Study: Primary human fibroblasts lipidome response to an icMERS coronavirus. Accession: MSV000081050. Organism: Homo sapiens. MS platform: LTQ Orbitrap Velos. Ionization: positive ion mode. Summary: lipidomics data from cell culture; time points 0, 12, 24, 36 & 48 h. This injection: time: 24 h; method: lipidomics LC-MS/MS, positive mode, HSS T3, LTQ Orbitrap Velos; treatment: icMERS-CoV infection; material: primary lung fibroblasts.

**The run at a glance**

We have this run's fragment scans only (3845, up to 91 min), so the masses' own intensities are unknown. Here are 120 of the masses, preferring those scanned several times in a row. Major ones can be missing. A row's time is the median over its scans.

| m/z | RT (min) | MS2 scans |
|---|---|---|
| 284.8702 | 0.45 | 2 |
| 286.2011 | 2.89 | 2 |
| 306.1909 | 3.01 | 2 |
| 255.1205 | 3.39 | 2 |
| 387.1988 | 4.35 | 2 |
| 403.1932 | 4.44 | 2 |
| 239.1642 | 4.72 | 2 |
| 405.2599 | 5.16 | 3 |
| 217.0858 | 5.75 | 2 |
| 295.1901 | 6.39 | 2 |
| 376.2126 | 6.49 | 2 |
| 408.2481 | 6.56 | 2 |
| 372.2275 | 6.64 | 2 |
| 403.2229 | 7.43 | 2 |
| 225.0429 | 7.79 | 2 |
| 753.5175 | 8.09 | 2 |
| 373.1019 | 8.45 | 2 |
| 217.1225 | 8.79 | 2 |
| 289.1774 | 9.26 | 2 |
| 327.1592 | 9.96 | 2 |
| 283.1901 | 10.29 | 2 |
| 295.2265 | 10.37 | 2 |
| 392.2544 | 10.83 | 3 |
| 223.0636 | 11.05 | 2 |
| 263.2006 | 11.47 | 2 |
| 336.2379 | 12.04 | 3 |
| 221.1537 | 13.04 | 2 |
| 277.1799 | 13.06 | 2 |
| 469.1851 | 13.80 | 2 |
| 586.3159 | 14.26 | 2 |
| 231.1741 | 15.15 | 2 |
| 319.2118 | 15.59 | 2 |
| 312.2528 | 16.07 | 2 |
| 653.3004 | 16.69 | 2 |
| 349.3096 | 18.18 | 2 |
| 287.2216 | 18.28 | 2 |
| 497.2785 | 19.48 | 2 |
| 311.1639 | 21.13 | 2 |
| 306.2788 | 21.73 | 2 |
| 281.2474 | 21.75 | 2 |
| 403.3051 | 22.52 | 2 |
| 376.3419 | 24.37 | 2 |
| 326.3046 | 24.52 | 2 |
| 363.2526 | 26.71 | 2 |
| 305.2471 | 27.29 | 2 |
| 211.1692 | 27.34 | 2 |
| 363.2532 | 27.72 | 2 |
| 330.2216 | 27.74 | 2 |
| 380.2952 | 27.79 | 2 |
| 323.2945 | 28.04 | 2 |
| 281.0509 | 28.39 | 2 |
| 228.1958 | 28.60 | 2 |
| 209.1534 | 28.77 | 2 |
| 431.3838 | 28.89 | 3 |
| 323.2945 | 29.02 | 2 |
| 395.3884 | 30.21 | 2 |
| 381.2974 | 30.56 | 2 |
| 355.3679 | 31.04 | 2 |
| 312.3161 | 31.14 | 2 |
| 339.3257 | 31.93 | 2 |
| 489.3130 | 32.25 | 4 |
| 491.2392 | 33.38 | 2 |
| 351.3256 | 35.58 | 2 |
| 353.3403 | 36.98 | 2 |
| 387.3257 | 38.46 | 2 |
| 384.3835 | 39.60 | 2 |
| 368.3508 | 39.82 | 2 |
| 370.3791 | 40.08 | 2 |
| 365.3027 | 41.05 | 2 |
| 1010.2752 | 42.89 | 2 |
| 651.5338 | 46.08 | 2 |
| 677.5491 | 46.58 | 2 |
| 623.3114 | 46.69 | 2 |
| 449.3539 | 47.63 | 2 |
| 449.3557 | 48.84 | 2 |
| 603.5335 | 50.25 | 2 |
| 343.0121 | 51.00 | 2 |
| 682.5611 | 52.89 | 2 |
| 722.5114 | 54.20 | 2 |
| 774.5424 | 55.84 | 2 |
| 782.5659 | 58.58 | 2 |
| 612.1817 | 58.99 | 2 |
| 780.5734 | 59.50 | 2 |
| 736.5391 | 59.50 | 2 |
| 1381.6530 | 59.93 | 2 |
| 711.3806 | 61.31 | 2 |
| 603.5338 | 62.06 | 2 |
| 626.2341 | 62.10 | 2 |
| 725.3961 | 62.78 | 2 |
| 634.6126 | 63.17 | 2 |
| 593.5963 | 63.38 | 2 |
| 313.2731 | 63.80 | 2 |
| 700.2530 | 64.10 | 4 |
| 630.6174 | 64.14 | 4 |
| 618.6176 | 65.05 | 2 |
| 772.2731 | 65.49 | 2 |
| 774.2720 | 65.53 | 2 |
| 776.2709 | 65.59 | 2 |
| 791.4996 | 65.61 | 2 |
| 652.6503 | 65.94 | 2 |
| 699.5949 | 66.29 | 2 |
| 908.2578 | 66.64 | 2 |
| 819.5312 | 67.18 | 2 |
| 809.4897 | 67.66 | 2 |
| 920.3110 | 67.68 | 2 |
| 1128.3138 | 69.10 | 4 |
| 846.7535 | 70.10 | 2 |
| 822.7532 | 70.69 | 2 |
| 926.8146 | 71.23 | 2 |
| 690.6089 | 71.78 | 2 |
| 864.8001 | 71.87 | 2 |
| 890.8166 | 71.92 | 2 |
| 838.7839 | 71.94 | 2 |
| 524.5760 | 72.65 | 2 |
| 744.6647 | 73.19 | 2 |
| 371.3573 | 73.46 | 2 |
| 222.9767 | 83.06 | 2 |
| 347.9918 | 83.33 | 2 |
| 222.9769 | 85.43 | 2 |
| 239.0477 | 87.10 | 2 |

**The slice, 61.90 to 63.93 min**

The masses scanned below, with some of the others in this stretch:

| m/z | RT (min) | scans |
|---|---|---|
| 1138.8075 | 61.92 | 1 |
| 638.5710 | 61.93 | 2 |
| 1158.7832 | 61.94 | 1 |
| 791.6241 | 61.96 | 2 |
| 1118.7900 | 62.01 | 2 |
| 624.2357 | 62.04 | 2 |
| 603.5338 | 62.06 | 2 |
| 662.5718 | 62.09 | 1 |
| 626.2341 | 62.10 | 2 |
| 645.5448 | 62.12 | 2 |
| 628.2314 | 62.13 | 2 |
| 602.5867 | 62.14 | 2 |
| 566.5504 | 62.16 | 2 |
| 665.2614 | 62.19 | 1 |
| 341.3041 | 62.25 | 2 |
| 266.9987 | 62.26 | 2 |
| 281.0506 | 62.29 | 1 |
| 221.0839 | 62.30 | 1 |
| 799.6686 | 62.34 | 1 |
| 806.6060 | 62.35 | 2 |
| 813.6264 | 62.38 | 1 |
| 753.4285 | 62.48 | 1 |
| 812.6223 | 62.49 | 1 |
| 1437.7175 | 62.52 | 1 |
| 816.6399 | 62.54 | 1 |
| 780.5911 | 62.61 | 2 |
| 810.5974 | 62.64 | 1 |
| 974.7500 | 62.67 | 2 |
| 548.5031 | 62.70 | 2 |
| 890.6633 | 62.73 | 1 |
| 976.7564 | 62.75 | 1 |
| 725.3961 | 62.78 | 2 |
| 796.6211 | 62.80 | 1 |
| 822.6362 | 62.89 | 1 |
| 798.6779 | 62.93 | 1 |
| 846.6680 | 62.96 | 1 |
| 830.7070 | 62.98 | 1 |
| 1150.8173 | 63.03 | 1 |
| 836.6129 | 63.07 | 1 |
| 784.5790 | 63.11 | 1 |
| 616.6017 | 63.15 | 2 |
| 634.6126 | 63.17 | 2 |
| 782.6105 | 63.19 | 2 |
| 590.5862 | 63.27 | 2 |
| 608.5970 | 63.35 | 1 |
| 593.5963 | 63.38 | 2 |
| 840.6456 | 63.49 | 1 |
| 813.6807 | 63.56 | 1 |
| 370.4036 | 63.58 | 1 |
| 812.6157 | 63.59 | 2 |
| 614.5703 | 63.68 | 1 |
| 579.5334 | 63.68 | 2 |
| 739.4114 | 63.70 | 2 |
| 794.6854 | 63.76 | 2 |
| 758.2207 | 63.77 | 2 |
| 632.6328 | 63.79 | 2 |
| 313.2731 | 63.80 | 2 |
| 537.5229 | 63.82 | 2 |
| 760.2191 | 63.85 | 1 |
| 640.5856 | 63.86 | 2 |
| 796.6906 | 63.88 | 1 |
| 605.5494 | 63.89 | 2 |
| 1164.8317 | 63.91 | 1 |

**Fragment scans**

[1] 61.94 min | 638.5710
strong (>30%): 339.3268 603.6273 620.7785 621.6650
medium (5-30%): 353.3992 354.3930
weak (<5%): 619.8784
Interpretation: Best ion formula, uncertain: C39H76NO5+.

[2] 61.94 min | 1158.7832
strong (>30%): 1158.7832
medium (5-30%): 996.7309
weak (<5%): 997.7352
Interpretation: [M+Na]+ of C60H113NO18; a weak lead is CCCCCCCCCCCCCC=CC(O)C(COC1OC(CO)C(O)C(OC2OC(CO)C(O)C(O)C2O)C1OC1OC(CO)C(O)C(O)C1O)NC(=O)CCCCCCCCCCCCCCCCCCCCCCC or something close to it. Estimated probability 0.52. Likely class: Sphingolipids.
Annotated peaks: m/z 996.7309 C54H103NNaO13+ (C6H10O5 lost) | m/z 1158.7832 precursor
Candidates for C60H113NO18 [M+Na]+, with the chance of each: CCCCCCCCCCCCCC=CC(O)C(COC1OC(CO)C(O)C(OC2OC(CO)C(O)C(O)C2O)C1OC1OC(CO)C(O)C(O)C1O)NC(=O)CCCCCCCCCCCCCCCCCCCCCCC: 0.33 | CCCCCCCCCCCCCC=CC(O)C(COC1OC(COC2OC(CO)C(OC3OC(CO)C(O)C(O)C3O)C(O)C2O)C(O)C(O)C1O)NC(=O)CCCCCCCCCCCCCCCCCCCCCCC: 0.09 | CCCCCCCCCCCCCC=CC(O)C(COC1OC(CO)C(OC2OC(CO)C(OC3OC(CO)C(O)C(O)C3O)C(O)C2O)C(O)C1O)NC(=O)CCCCCCCCCCCCCCCCCCCCCCC: 0.07 | iGb3Cer d18:1/24:0, CCCCCCCCCCCCCC=CC(O)C(COC1OC(CO)C(OC2OC(CO)C(O)C(OC3OC(CO)C(O)C(O)C3O)C2O)C(O)C1O)NC(=O)CCCCCCCCCCCCCCCCCCCCCCC: 0.05 | not listed: 0.46

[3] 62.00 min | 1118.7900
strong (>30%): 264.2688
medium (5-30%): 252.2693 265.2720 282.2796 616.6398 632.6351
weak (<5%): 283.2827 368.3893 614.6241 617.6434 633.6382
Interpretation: [M+H-H2O]+ of C60H113NO18; a weak lead is CCCCCCCCCCCCCC=CC(O)C(COC1OC(CO)C(OC2OC(CO)C(OC3OC(CO)C(O)C(O)C3O)C(O)C2O)C(O)C1O)NC(=O)CCCCCCCCCCCCCCCCCCCCCCC or something close to it. Estimated probability 0.53. Likely class: Sphingolipids.
Annotated peaks: m/z 252.2693 C17H34N+ | m/z 264.2688 C18H34N+ | m/z 282.2796 C18H36NO+ | m/z 616.6398 C42H82NO+ | m/z 632.6351 C42H82NO2+
Candidates for C60H113NO18 [M+H-H2O]+, with the chance of each: CCCCCCCCCCCCCC=CC(O)C(COC1OC(CO)C(OC2OC(CO)C(OC3OC(CO)C(O)C(O)C3O)C(O)C2O)C(O)C1O)NC(=O)CCCCCCCCCCCCCCCCCCCCCCC: 0.25 | CCCCCCCCCCCCCC=CC(O)C(COC1OC(CO)C(O)C(OC2OC(CO)C(O)C(O)C2O)C1OC1OC(CO)C(O)C(O)C1O)NC(=O)CCCCCCCCCCCCCCCCCCCCCCC: 0.07 | CCCCCCCCCCCCCC=CC(O)C(COC1OC(COC2OC(CO)C(OC3OC(CO)C(O)C(O)C3O)C(O)C2O)C(O)C(O)C1O)NC(=O)CCCCCCCCCCCCCCCCCCCCCCC: 0.06 | iGb3Cer d18:1/24:0, CCCCCCCCCCCCCC=CC(O)C(COC1OC(CO)C(OC2OC(CO)C(O)C(OC3OC(CO)C(O)C(O)C3O)C2O)C(O)C1O)NC(=O)CCCCCCCCCCCCCCCCCCCCCCC: 0.06 | not listed: 0.56

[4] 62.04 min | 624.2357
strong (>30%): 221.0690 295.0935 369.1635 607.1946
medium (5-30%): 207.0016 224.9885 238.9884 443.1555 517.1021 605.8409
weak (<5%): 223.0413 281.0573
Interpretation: Likely siloxane background ion. A better scan would help confirm this. Estimated probability 0.93.

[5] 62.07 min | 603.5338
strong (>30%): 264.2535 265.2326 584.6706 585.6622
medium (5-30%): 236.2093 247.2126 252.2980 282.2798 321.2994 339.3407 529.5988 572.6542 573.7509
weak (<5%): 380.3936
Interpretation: Composition C39H71O4+; not identified further. A better scan would help confirm this. Much of the strong signal is not assigned to this ion.

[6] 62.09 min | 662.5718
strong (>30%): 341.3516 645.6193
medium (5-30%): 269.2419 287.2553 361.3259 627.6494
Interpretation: Composition C41H76NO5+; not identified further. A better scan would help confirm this. Much of the strong signal is not assigned to this ion.

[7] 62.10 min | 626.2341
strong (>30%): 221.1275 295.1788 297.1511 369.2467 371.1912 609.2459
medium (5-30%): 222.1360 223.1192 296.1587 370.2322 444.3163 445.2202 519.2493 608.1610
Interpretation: Likely siloxane background ion. A better scan would help confirm this. Estimated probability 0.93.

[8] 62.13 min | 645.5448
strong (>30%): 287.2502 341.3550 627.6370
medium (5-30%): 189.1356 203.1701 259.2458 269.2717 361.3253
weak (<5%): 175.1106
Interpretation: Composition C41H73O5+; not identified further. A better scan would help confirm this. Much of the strong signal is not assigned to this ion.

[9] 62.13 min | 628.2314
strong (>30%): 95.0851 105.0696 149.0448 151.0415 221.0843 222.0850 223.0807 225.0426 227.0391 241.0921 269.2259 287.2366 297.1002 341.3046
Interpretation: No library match. No confident formula. Fragments with one fitting formula: 105.0696 C8H9+, 95.0851 C7H11+.

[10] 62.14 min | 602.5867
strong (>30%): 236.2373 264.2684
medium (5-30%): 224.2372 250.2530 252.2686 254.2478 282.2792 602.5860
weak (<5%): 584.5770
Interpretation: Cer 40:2;O2, C40H77NO3, [M+H-H2O]+; ceramide by its class-specific fragments.
Annotated peaks: m/z 224.2372 C15H30N+ | m/z 236.2373 C16H30N+ | m/z 250.2530 C17H32N+ | m/z 252.2686 C17H34N+ | m/z 254.2478 C16H32NO+ | m/z 264.2684 C18H34N+ | m/z 282.2792 C18H36NO+ | m/z 584.5770 C40H74NO+ (H2O lost) | m/z 602.5860 precursor

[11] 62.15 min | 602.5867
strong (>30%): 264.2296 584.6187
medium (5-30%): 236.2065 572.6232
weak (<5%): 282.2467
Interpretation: Composition C40H76NO2+; not identified further. A better scan would help confirm this. Much of the strong signal is not assigned to this ion.

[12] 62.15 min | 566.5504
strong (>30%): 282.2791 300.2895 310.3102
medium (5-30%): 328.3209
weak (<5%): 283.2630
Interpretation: Likely formula C36H71NO3 ([M+H]+, ion C36H72NO3+). Estimated probability 0.99. Likely class: Fatty Acyls.
Annotated peaks: m/z 282.2791 C18H36NO+ | m/z 283.2630 C18H35O2+ | m/z 300.2895 C18H38NO2+ | m/z 310.3102 C20H40NO+ | m/z 328.3209 C20H42NO2+
Candidates for C36H71NO3 [M+H]+, with the chance of each: N-hexadecanoyl-N-(2-hydroxyethyl)octadecanamide, CCCCCCCCCCCCCCCCCC(=O)N(CCO)C(=O)CCCCCCCCCCCCCCC: 0.06 | CCCCCCCCCCCCCCCCCC(=O)NCCOC(=O)CCCCCCCCCCCCCCC (in silico): 0.03 | CCCCCCCCCCCCCCCCCC(=O)OCCNC(=O)CCCCCCCCCCCCCCC (in silico): 0.03 | not listed: 0.88

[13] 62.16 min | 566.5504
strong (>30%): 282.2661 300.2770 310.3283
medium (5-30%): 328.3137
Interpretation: Composition C36H72NO3+; not identified further. A better scan would help confirm this. Much of the strong signal is not assigned to this ion.

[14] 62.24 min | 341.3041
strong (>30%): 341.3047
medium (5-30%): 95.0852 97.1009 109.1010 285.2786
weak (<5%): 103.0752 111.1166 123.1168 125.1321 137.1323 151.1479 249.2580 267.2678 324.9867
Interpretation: Composition C21H41O3+; not identified further. Estimated probability 1.00. Likely class: Glycerolipids.
Annotated peaks: m/z 95.0852 C7H11+ | m/z 97.1009 C7H13+ | m/z 103.0752 C5H11O2+ | m/z 109.1010 C8H13+ | m/z 111.1166 C8H15+ | m/z 123.1168 C9H15+ | m/z 125.1321 C9H17+ | m/z 137.1323 C10H17+ | m/z 151.1479 C11H19+ (C10H22O3 lost) | m/z 249.2580 C18H33+ (C3H8O3 lost) | m/z 267.2678 C18H35O+ (C3H6O2 lost) | m/z 285.2786 C18H37O2+ (C3H4O lost) | m/z 341.3047 precursor

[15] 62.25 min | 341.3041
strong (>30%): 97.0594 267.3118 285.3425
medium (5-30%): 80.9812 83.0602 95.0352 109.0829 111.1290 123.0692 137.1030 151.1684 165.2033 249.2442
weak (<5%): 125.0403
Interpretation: Composition C21H41O3+; not identified further. A better scan would help confirm this. Much of the strong signal is not assigned to this ion.

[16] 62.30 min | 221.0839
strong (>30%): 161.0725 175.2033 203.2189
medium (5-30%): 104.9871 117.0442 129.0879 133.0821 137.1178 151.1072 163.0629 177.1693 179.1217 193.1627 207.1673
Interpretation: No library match. No confident formula. Fragments with one fitting formula: 117.0442 C7H5N2+.

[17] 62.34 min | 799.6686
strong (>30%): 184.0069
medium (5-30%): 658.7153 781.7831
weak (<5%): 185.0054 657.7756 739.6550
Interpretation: Likely the lipid PE-Cer 44:2;O2 (C46H91N2O6P, [M+H]+). A better scan would help confirm this. Estimated probability 0.86.

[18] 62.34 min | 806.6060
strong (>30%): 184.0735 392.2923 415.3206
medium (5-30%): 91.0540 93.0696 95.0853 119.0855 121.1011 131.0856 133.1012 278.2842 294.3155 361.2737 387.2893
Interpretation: Best ion formula, uncertain: C47H85NO7P+. Estimated probability 0.69.
Annotated peaks: m/z 91.0540 C7H7+ | m/z 93.0696 C7H9+ | m/z 95.0853 C7H11+ | m/z 119.0855 C9H11+ | m/z 121.1011 C9H13+ | m/z 131.0856 C10H11+ | m/z 133.1012 C10H13+ | m/z 184.0735 C5H15NO4P+ | m/z 278.2842 C19H36N+ | m/z 294.3155 C20H40N+ | m/z 361.2737 C23H37O3+ | m/z 387.2893 C25H39O3+ | m/z 392.2923 C20H43NO4P+ | m/z 415.3206 C27H43O3+

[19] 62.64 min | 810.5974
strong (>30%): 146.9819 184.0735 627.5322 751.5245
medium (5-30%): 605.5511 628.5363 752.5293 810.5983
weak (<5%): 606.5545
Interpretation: Composition C44H86NNaO8P+; not identified further. Estimated probability 0.95.
Annotated peaks: m/z 146.9819 C2H5NaO4P+ | m/z 605.5511 C39H73O4+ | m/z 751.5245 C41H77NaO8P+ (C3H9N lost) | m/z 810.5983 precursor

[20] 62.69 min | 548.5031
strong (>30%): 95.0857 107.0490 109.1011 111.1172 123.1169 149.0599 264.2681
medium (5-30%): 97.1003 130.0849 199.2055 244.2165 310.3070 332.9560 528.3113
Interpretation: Best ion formula, uncertain: C35H66NO3+. Estimated probability 0.61.
Annotated peaks: m/z 95.0857 C7H11+ | m/z 97.1003 C7H13+ | m/z 107.0490 C7H7O+ | m/z 109.1011 C8H13+ | m/z 111.1172 C8H15+ | m/z 123.1169 C9H15+ | m/z 149.0599 C9H9O2+ | m/z 199.2055 C13H27O+ | m/z 264.2681 C18H34N+

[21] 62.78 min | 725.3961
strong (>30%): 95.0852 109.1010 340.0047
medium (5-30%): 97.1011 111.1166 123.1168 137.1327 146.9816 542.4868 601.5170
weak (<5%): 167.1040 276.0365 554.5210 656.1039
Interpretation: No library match. No confident formula. Fragments with one fitting formula: 137.1327 C10H17+, 123.1168 C9H15+, 111.1166 C8H15+, 109.1010 C8H13+, 97.1011 C7H13+, 95.0852 C7H11+.

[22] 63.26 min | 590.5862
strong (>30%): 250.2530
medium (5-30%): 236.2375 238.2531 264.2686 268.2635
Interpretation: Composition C39H76NO2+; not identified further. Estimated probability 1.00. Likely class: Sphingolipids.
Annotated peaks: m/z 236.2375 C16H30N+ | m/z 238.2531 C16H32N+ | m/z 250.2530 C17H32N+ | m/z 264.2686 C18H34N+ | m/z 268.2635 C17H34NO+

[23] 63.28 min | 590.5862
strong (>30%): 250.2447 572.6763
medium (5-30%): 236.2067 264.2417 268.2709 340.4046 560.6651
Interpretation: Composition C39H76NO2+; not identified further. A better scan would help confirm this. Much of the strong signal is not assigned to this ion.

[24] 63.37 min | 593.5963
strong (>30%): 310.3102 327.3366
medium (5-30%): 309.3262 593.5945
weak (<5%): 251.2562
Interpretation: [M+H]+ of C38H76N2O2; probably CCCCCCCCCCCCCCCCCC(=O)NCCNC(=O)CCCCCCCCCCCCCCCCC or a near isomer. Estimated probability 0.74. Likely class: Fatty Acyls.
Annotated peaks: m/z 309.3262 C20H41N2+ | m/z 310.3102 C20H40NO+ | m/z 327.3366 C20H43N2O+ | m/z 593.5945 precursor

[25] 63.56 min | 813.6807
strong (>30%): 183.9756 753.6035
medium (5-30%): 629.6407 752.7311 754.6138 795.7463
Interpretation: Best ion formula, uncertain: C47H94N2O6P+. A better scan would help confirm this.

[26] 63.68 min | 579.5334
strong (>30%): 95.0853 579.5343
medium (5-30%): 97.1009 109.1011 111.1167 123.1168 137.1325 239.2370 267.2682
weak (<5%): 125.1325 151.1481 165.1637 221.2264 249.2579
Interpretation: Best ion formula, uncertain: C37H71O4+.
Annotated peaks: m/z 95.0853 C7H11+ | m/z 97.1009 C7H13+ | m/z 109.1011 C8H13+ | m/z 111.1167 C8H15+ | m/z 123.1168 C9H15+ | m/z 125.1325 C9H17+ | m/z 137.1325 C10H17+ | m/z 151.1481 C11H19+ | m/z 165.1637 C12H21+ | m/z 221.2264 C16H29+ | m/z 239.2370 C16H31O+ | m/z 249.2579 C18H33+ | m/z 267.2682 C18H35O+ | m/z 579.5343 precursor

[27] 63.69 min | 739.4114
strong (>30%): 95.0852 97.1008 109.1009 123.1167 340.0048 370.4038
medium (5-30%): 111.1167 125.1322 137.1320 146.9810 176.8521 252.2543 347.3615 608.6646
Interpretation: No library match. Candidate ion formulas, none certain: C36H59N4O12+, score 0.09. Fragments with one fitting formula: 137.1320 C10H17+, 125.1322 C9H17+, 123.1167 C9H15+, 111.1167 C8H15+, 109.1009 C8H13+, 97.1008 C7H13+, 95.0852 C7H11+.

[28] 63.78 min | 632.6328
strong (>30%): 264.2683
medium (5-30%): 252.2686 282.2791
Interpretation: Level 3: Cer 18:1;O2/24:0 | C42H83NO3 | [M+H-H2O]+.
Annotated peaks: m/z 252.2686 C17H34N+ | m/z 264.2683 C18H34N+ | m/z 282.2791 C18H36NO+

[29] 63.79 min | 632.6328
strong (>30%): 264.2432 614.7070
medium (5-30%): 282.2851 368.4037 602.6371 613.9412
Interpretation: Composition C42H82NO2+; not identified further. A better scan would help confirm this.

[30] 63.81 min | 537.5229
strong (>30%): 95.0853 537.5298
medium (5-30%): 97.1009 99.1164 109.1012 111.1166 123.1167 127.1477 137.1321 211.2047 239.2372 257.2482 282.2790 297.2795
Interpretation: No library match. Candidate ion formulas, none certain: C35H69O3+, score 0.78. The first would be C35H68O3 as [M+H]+. Under C35H69O3+: assigned product ions: 297.2795 C19H37O2+, 257.2482 C16H33O2+, 239.2372 C16H31O+, 211.2047 C14H27O+, 137.1321 C10H17+, 127.1477 C9H19+, 123.1167 C9H15+, 111.1166 C8H15+, 109.1012 C8H13+, 99.1164 C7H15+, 97.1009 C7H13+, 95.0853 C7H11+.

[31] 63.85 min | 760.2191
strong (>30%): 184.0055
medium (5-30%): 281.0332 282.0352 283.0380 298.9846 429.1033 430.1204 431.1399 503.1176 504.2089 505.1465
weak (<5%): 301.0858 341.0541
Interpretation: Likely siloxane background ion. A better scan would help confirm this. Estimated probability 0.93.

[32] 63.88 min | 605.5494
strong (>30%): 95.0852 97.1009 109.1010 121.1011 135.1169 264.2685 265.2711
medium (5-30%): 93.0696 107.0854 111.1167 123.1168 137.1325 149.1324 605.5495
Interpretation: Likely formula C39H74O5 ([M+H-H2O]+, ion C39H73O4+). Estimated probability 0.92. Likely class: Glycerolipids.
Annotated peaks: m/z 93.0696 C7H9+ | m/z 95.0852 C7H11+ | m/z 97.1009 C7H13+ | m/z 107.0854 C8H11+ | m/z 109.1010 C8H13+ | m/z 111.1167 C8H15+ | m/z 121.1011 C9H13+ | m/z 123.1168 C9H15+ | m/z 135.1169 C10H15+ | m/z 137.1325 C10H17+ | m/z 149.1324 C11H17+ | m/z 605.5495 precursor

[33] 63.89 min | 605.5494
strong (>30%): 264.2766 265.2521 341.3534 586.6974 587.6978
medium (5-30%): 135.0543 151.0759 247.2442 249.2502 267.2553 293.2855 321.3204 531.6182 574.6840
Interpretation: Composition C39H73O4+; not identified further. A better scan would help confirm this.

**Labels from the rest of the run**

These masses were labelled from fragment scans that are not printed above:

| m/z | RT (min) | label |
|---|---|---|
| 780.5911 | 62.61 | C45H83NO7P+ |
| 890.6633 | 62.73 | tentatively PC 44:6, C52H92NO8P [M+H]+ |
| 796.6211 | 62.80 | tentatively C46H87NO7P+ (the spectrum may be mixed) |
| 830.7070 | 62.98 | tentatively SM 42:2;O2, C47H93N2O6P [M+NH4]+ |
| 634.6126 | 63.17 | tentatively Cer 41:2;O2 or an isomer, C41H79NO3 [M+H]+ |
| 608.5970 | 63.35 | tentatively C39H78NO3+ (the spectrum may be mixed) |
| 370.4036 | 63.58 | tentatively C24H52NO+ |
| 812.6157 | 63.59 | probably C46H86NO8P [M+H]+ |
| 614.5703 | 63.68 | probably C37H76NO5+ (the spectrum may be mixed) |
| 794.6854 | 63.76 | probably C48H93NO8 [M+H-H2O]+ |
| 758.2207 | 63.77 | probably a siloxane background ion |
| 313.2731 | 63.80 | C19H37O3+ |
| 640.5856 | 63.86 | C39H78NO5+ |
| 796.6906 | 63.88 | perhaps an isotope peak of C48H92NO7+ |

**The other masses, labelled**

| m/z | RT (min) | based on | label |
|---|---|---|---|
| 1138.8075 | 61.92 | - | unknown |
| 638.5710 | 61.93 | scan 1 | tentatively C39H76NO5+ |
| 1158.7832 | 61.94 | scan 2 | tentatively CCCCCCCCCCCCCC=CC(O)C(COC1OC(CO)C(O)C(OC2OC(CO)C(O)C(O)C2O)C1OC1OC(CO)C(O)C(O)C1O)NC(=O)CCCCCCCCCCCCCCCCCCCCCCC or an isomer, C60H113NO18 [M+Na]+ |
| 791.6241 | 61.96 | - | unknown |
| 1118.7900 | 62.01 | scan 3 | tentatively CCCCCCCCCCCCCC=CC(O)C(COC1OC(CO)C(OC2OC(CO)C(OC3OC(CO)C(O)C(O)C3O)C(O)C2O)C(O)C1O)NC(=O)CCCCCCCCCCCCCCCCCCCCCCC or an isomer, C60H113NO18 [M+H-H2O]+ |
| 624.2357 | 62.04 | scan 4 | probably a siloxane background ion |
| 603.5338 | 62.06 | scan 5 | probably C39H71O4+ (the spectrum may be mixed) |
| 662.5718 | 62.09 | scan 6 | probably C41H76NO5+ (the spectrum may be mixed) |
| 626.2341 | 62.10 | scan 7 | probably a siloxane background ion |
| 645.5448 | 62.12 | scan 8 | probably C41H73O5+ (the spectrum may be mixed) |
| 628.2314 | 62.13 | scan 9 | unknown |
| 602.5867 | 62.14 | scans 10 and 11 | Cer 40:2;O2, C40H77NO3 [M+H-H2O]+ |
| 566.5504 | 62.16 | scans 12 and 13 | probably C36H71NO3 [M+H]+ |
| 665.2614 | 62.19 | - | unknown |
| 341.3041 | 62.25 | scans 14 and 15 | C21H41O3+ |
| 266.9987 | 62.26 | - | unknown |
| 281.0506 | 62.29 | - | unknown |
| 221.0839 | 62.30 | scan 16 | unknown |
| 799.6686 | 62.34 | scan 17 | likely PE-Cer 44:2;O2, C46H91N2O6P [M+H]+ |
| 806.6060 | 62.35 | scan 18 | tentatively C47H85NO7P+ |
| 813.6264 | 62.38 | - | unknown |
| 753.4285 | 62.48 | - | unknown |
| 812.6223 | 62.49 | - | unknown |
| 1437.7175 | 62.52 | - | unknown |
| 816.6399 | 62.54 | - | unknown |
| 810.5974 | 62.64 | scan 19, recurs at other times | C44H86NNaO8P+ (perhaps background, or a peak's tail) |
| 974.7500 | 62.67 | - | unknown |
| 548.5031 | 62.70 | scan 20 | tentatively C35H66NO3+ |
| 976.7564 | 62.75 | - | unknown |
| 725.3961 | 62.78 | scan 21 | unknown |
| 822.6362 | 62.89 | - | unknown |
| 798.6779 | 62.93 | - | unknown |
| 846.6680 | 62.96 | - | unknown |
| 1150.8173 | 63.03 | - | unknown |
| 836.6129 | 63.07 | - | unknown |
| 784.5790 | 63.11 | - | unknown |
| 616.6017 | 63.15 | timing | probably [M+H-H2O]+ of the molecule that gives 634.6126 (tentatively Cer 41:2;O2 or an isomer) |
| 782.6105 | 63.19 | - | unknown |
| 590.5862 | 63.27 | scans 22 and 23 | C39H76NO2+ |
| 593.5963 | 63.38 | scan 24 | likely CCCCCCCCCCCCCCCCCC(=O)NCCNC(=O)CCCCCCCCCCCCCCCCC or an isomer, C38H76N2O2 [M+H]+, usually a lab contaminant |
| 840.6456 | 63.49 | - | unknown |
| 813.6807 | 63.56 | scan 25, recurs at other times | tentatively C47H94N2O6P+ (perhaps background, or a peak's tail) |
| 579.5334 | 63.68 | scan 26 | tentatively C37H71O4+ |
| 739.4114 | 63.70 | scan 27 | unknown |
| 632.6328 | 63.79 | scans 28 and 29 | Cer 18:1;O2/24:0, C42H83NO3 [M+H-H2O]+ |
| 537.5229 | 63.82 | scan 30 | unknown |
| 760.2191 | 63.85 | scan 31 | probably a siloxane background ion |
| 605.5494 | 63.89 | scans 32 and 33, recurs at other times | probably C39H74O5 [M+H-H2O]+ (perhaps background, or a peak's tail) |
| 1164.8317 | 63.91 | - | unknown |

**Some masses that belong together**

- At 63.17 min, 2 masses probably come from one molecule, tentatively Cer 41:2;O2 or an isomer (C41H79NO3): 634.6126 [M+H]+ and 616.6017 [M+H-H2O]+.